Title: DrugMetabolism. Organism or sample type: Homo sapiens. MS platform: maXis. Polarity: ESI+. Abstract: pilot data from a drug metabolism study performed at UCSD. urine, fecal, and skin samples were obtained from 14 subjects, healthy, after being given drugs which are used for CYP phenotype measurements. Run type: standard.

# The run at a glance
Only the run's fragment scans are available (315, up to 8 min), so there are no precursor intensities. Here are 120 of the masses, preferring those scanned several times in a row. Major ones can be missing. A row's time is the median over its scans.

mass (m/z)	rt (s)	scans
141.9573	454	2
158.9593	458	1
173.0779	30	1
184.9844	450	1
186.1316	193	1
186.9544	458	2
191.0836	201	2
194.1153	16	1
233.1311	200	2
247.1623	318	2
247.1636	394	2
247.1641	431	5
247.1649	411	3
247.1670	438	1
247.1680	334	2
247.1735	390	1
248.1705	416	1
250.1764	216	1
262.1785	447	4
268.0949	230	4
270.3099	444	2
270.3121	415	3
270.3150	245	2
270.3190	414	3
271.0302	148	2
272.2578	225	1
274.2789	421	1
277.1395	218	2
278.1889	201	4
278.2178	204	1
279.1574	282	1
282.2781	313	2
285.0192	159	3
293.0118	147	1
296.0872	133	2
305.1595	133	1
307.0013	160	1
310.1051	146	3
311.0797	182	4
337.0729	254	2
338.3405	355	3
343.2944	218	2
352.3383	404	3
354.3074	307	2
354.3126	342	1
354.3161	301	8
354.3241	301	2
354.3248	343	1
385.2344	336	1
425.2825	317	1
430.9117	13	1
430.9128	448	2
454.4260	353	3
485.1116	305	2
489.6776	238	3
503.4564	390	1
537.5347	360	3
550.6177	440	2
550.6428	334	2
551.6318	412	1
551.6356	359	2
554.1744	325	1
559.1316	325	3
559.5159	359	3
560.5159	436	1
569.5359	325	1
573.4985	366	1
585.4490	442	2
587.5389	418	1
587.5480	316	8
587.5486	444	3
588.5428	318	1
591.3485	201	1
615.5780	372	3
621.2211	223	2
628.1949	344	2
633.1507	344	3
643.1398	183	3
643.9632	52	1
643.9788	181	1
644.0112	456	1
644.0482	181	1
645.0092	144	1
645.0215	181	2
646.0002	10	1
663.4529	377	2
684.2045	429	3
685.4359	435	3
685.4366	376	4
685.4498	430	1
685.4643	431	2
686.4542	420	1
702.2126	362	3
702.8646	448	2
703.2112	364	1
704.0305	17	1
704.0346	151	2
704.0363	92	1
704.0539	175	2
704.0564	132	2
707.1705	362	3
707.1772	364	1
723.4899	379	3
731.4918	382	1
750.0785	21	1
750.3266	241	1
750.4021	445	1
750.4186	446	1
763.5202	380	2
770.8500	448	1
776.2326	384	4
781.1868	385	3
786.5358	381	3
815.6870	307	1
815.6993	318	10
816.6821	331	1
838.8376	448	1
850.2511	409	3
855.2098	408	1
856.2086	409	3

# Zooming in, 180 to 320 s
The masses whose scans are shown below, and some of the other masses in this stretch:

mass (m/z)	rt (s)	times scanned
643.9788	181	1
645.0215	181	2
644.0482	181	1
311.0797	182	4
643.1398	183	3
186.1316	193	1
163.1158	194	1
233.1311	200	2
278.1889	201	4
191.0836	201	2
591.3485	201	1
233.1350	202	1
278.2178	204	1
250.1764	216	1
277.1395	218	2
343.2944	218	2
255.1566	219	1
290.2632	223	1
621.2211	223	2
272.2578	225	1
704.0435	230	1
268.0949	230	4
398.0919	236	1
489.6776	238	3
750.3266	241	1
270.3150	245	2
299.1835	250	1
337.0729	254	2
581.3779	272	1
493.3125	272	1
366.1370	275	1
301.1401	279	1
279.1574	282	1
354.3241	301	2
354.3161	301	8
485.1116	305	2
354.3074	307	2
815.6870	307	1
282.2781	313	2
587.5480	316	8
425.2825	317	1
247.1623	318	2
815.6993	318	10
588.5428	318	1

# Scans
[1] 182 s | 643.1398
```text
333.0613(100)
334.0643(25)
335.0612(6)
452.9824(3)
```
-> Best ion formula, uncertain: C24H28N8NaO8S2+. A better scan would help confirm this. (p = 0.78)

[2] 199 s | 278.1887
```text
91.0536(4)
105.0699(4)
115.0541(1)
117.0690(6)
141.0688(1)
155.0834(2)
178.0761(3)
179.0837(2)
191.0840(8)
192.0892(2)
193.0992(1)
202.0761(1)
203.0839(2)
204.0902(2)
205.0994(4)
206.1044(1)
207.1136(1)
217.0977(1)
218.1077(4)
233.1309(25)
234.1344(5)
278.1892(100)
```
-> The ion is C20H24N+. (p = 1.00).
Assigned peaks: 278.1892: precursor | 233.1309: C18H17+ (loss of C2H7N) | 205.0994: C16H13+ (loss of C4H11N) | 193.0992: C15H13+ (loss of C5H11N) | 191.0840: C15H11+ (loss of C5H13N) | 179.0837: C14H11+ (loss of C6H13N) | 155.0834: C12H11+ | 117.0690: C9H9+ | 105.0699: C8H9+ | 91.0536: C7H7+

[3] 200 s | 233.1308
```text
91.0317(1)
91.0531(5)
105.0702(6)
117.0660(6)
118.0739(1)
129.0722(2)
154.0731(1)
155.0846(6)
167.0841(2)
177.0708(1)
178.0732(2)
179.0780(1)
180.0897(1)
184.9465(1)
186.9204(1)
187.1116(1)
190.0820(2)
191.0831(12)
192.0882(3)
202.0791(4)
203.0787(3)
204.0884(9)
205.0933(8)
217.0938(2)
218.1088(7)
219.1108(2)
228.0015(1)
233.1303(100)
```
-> The ion is C18H17+. A better scan would help confirm this.

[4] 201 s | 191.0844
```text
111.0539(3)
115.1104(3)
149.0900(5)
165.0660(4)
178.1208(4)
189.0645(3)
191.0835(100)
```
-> Best ion formula, uncertain: C15H11+. May be an in-source fragment.

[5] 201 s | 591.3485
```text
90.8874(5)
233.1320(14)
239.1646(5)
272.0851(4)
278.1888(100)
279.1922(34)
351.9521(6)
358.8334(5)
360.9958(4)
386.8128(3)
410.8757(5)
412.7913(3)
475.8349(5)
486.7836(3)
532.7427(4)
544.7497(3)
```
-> Candidate ion formulas, none certain: C40H47O4+, score 0.09.

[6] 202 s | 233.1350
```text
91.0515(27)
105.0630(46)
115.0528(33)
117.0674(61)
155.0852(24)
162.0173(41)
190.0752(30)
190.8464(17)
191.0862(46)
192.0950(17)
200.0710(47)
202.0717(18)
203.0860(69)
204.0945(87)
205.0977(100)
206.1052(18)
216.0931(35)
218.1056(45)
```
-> The ion is C18H17+. A better scan would help confirm this.

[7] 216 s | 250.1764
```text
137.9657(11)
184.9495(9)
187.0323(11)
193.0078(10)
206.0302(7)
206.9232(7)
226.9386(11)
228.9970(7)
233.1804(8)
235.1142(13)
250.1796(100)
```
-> The ion is C13H25NNaO2+. Another ion of the same compound would help confirm this.

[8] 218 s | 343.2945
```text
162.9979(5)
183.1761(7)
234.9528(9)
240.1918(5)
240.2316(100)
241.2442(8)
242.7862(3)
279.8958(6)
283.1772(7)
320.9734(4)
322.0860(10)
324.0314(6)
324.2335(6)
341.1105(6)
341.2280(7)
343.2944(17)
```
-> Best ion formula, uncertain: C19H39N2O3+. (p = 0.82).
Assigned peaks: 343.2944: precursor | 240.2316: C15H30NO+

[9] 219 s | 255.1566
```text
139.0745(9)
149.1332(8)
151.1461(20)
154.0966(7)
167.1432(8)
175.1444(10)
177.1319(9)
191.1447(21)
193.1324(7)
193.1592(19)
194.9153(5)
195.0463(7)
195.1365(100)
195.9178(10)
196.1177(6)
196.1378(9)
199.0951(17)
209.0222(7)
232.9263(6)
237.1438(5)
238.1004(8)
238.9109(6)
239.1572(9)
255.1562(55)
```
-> The ion is C12H24NaO4+. A better scan would help confirm this. (p = 0.91).
Assigned peaks: 255.1562: precursor | 237.1438: C12H22NaO3+ (loss of H2O) | 199.0951: C8H16NaO4+ (loss of C4H8) | 167.1432: C11H19O+ | 149.1332: C11H17+ | 139.0745: C8H11O2+

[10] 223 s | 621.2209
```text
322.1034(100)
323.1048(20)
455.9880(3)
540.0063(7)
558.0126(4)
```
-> Best ion formula, uncertain: C34H34N2NaO8+. (p = 0.81)

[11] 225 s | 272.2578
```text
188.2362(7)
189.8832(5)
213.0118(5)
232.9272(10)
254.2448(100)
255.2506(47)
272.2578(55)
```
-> The ion is C16H34NO2+. A better scan would help confirm this. (p = 0.96).
Assigned peaks: 272.2578: precursor | 254.2448: C16H32NO+ (loss of H2O)

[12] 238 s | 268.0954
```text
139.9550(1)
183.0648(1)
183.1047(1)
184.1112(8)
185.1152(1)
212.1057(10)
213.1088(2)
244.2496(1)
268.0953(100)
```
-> The ion is C16H14NO3+. (p = 0.99).
Assigned peaks: 268.0953: precursor | 212.1057: C14H14NO+ (loss of C2O2) | 184.1112: C13H14N+ (loss of C3O3)

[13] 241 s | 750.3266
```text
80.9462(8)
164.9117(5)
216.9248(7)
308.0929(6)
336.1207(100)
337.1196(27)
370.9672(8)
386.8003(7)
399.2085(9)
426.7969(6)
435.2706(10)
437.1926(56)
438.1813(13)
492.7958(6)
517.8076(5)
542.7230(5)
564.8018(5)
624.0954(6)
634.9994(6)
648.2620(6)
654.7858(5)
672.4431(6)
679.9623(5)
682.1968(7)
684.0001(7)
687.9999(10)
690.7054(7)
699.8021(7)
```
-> Candidate ion formulas, none certain: C40H52N3O7S2+, score 0.13.

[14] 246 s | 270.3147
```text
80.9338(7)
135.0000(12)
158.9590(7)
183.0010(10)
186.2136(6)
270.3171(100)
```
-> Best ion formula, uncertain: C18H40N+.

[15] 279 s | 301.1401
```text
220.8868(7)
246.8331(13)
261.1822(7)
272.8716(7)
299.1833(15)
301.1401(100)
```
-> Best ion formula, uncertain: C16H22NaO4+. A better scan would help confirm this.

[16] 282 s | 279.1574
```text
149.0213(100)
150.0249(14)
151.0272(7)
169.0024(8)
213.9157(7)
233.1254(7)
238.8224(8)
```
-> Likely formula C16H22O4 ([M+H]+, ion C16H23O4+). (p = 0.95).
Structure candidates for C16H22O4 [M+H]+, most likely first: 29% Dibutyl phthalate, CCCCOC(=O)c1ccccc1C(=O)OCCCC | 6% Diisobutyl phthalate, CC(C)COC(=O)c1ccccc1C(=O)OCC(C)C | 3% Octyl hydrogen phthalate, CCCCCCCCOC(=O)c1ccccc1C(=O)O | 62% something else
Assigned peaks: 149.0213: C8H5O3+

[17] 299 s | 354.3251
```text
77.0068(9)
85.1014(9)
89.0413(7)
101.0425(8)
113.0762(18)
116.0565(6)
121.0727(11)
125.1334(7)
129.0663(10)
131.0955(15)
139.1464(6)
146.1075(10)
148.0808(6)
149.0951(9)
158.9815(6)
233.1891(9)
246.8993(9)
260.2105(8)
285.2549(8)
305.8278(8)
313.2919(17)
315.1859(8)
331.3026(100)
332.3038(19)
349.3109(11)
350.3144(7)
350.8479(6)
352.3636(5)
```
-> Small ions: 139.1464 C10H19+, 125.1334 C9H17+, 85.1014 C6H13+.

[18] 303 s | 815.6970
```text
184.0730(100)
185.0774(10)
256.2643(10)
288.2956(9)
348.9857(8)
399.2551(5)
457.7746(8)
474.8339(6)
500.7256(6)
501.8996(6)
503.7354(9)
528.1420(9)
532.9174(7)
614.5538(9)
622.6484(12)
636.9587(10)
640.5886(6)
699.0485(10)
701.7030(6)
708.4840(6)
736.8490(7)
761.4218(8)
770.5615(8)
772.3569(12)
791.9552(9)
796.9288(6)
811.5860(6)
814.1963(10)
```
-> SM 42:1;O2, C47H95N2O6P, [M+H]+; sphingomyelin by its class-specific fragments.
Assigned peaks: 622.6484: C41H84NO2+ | 256.2643: C16H34NO+

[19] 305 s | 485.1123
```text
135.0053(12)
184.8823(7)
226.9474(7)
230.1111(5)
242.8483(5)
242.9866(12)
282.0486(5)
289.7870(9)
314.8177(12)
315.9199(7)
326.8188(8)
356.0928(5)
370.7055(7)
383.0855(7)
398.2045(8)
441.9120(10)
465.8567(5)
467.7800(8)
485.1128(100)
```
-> The ion is C23H21F3N2NaO3S+. Another ion of the same compound would help confirm this.

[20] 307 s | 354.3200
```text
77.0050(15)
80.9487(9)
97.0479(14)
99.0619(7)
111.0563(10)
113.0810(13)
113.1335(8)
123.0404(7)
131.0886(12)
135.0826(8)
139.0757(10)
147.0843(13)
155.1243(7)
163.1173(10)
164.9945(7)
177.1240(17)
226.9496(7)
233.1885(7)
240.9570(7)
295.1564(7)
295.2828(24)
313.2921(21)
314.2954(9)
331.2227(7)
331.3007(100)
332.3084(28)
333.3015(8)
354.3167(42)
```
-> Small ions: 113.1335 C8H17+, 111.0563 C5H7N2O+.

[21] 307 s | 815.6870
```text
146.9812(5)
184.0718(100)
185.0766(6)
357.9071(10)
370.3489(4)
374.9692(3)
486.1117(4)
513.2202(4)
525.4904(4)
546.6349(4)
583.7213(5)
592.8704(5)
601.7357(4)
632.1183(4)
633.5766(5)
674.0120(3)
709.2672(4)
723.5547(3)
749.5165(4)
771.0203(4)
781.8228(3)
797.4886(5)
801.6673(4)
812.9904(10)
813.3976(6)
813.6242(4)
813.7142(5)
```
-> Likely the lipid SM 42:2;O2 (C47H93N2O6P, [M+H]+). The selected precursor is its M+2 isotope peak. (p = 0.79)

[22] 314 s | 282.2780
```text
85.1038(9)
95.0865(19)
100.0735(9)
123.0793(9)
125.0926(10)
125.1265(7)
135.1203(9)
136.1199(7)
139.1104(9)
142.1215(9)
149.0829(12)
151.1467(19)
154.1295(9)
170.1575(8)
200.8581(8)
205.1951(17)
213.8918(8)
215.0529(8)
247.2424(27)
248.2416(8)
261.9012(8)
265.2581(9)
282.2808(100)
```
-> Best ion formula, uncertain: C18H36NO+.

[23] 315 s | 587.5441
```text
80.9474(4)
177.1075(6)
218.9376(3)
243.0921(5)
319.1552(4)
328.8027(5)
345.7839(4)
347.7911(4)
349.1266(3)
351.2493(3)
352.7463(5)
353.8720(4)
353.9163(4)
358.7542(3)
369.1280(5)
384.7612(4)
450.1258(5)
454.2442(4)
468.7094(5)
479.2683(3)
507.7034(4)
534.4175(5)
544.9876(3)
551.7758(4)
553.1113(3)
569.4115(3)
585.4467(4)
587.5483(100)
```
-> Best ion formula, uncertain: C36H72N2NaO2+. Another ion of the same compound would help confirm this.

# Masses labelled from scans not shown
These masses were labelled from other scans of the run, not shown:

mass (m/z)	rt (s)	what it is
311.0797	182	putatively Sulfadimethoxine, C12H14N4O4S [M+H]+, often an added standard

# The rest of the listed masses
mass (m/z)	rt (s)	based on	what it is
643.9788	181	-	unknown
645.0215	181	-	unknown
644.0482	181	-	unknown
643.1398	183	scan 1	tentatively C24H28N8NaO8S2+
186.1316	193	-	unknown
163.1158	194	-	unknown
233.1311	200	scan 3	probably C18H17+
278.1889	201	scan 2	C20H24N+
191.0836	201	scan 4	tentatively C15H11+
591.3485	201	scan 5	unknown
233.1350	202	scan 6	probably C18H17+
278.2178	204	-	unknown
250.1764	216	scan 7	probably C13H25NNaO2+
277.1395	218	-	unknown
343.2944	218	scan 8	tentatively C19H39N2O3+
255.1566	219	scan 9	probably C12H24NaO4+
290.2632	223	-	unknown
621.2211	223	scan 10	tentatively C34H34N2NaO8+
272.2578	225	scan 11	probably C16H34NO2+
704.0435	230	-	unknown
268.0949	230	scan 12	C16H14NO3+
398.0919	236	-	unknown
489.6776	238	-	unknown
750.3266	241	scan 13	unknown
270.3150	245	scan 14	tentatively C18H40N+
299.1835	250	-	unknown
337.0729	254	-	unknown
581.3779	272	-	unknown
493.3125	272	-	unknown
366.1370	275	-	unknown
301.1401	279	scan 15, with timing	probably [M+Na]+ of the molecule that gives 279.1574 (C16H22O4)
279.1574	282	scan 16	probably C16H22O4 [M+H]+
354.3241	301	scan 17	unknown
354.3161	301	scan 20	unknown
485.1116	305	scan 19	probably C23H21F3N2NaO3S+
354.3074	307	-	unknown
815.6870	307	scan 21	perhaps an isotope peak of C47H94N2O6P+
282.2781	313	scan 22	tentatively C18H36NO+
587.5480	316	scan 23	tentatively C36H72N2NaO2+
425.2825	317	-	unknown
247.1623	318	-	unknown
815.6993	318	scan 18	SM 42:1;O2, C47H95N2O6P [M+H]+
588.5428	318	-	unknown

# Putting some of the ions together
- At 282 s, 2 masses probably come from one molecule, C16H22O4: 279.1574 [M+H]+ and 301.1401 [M+Na]+.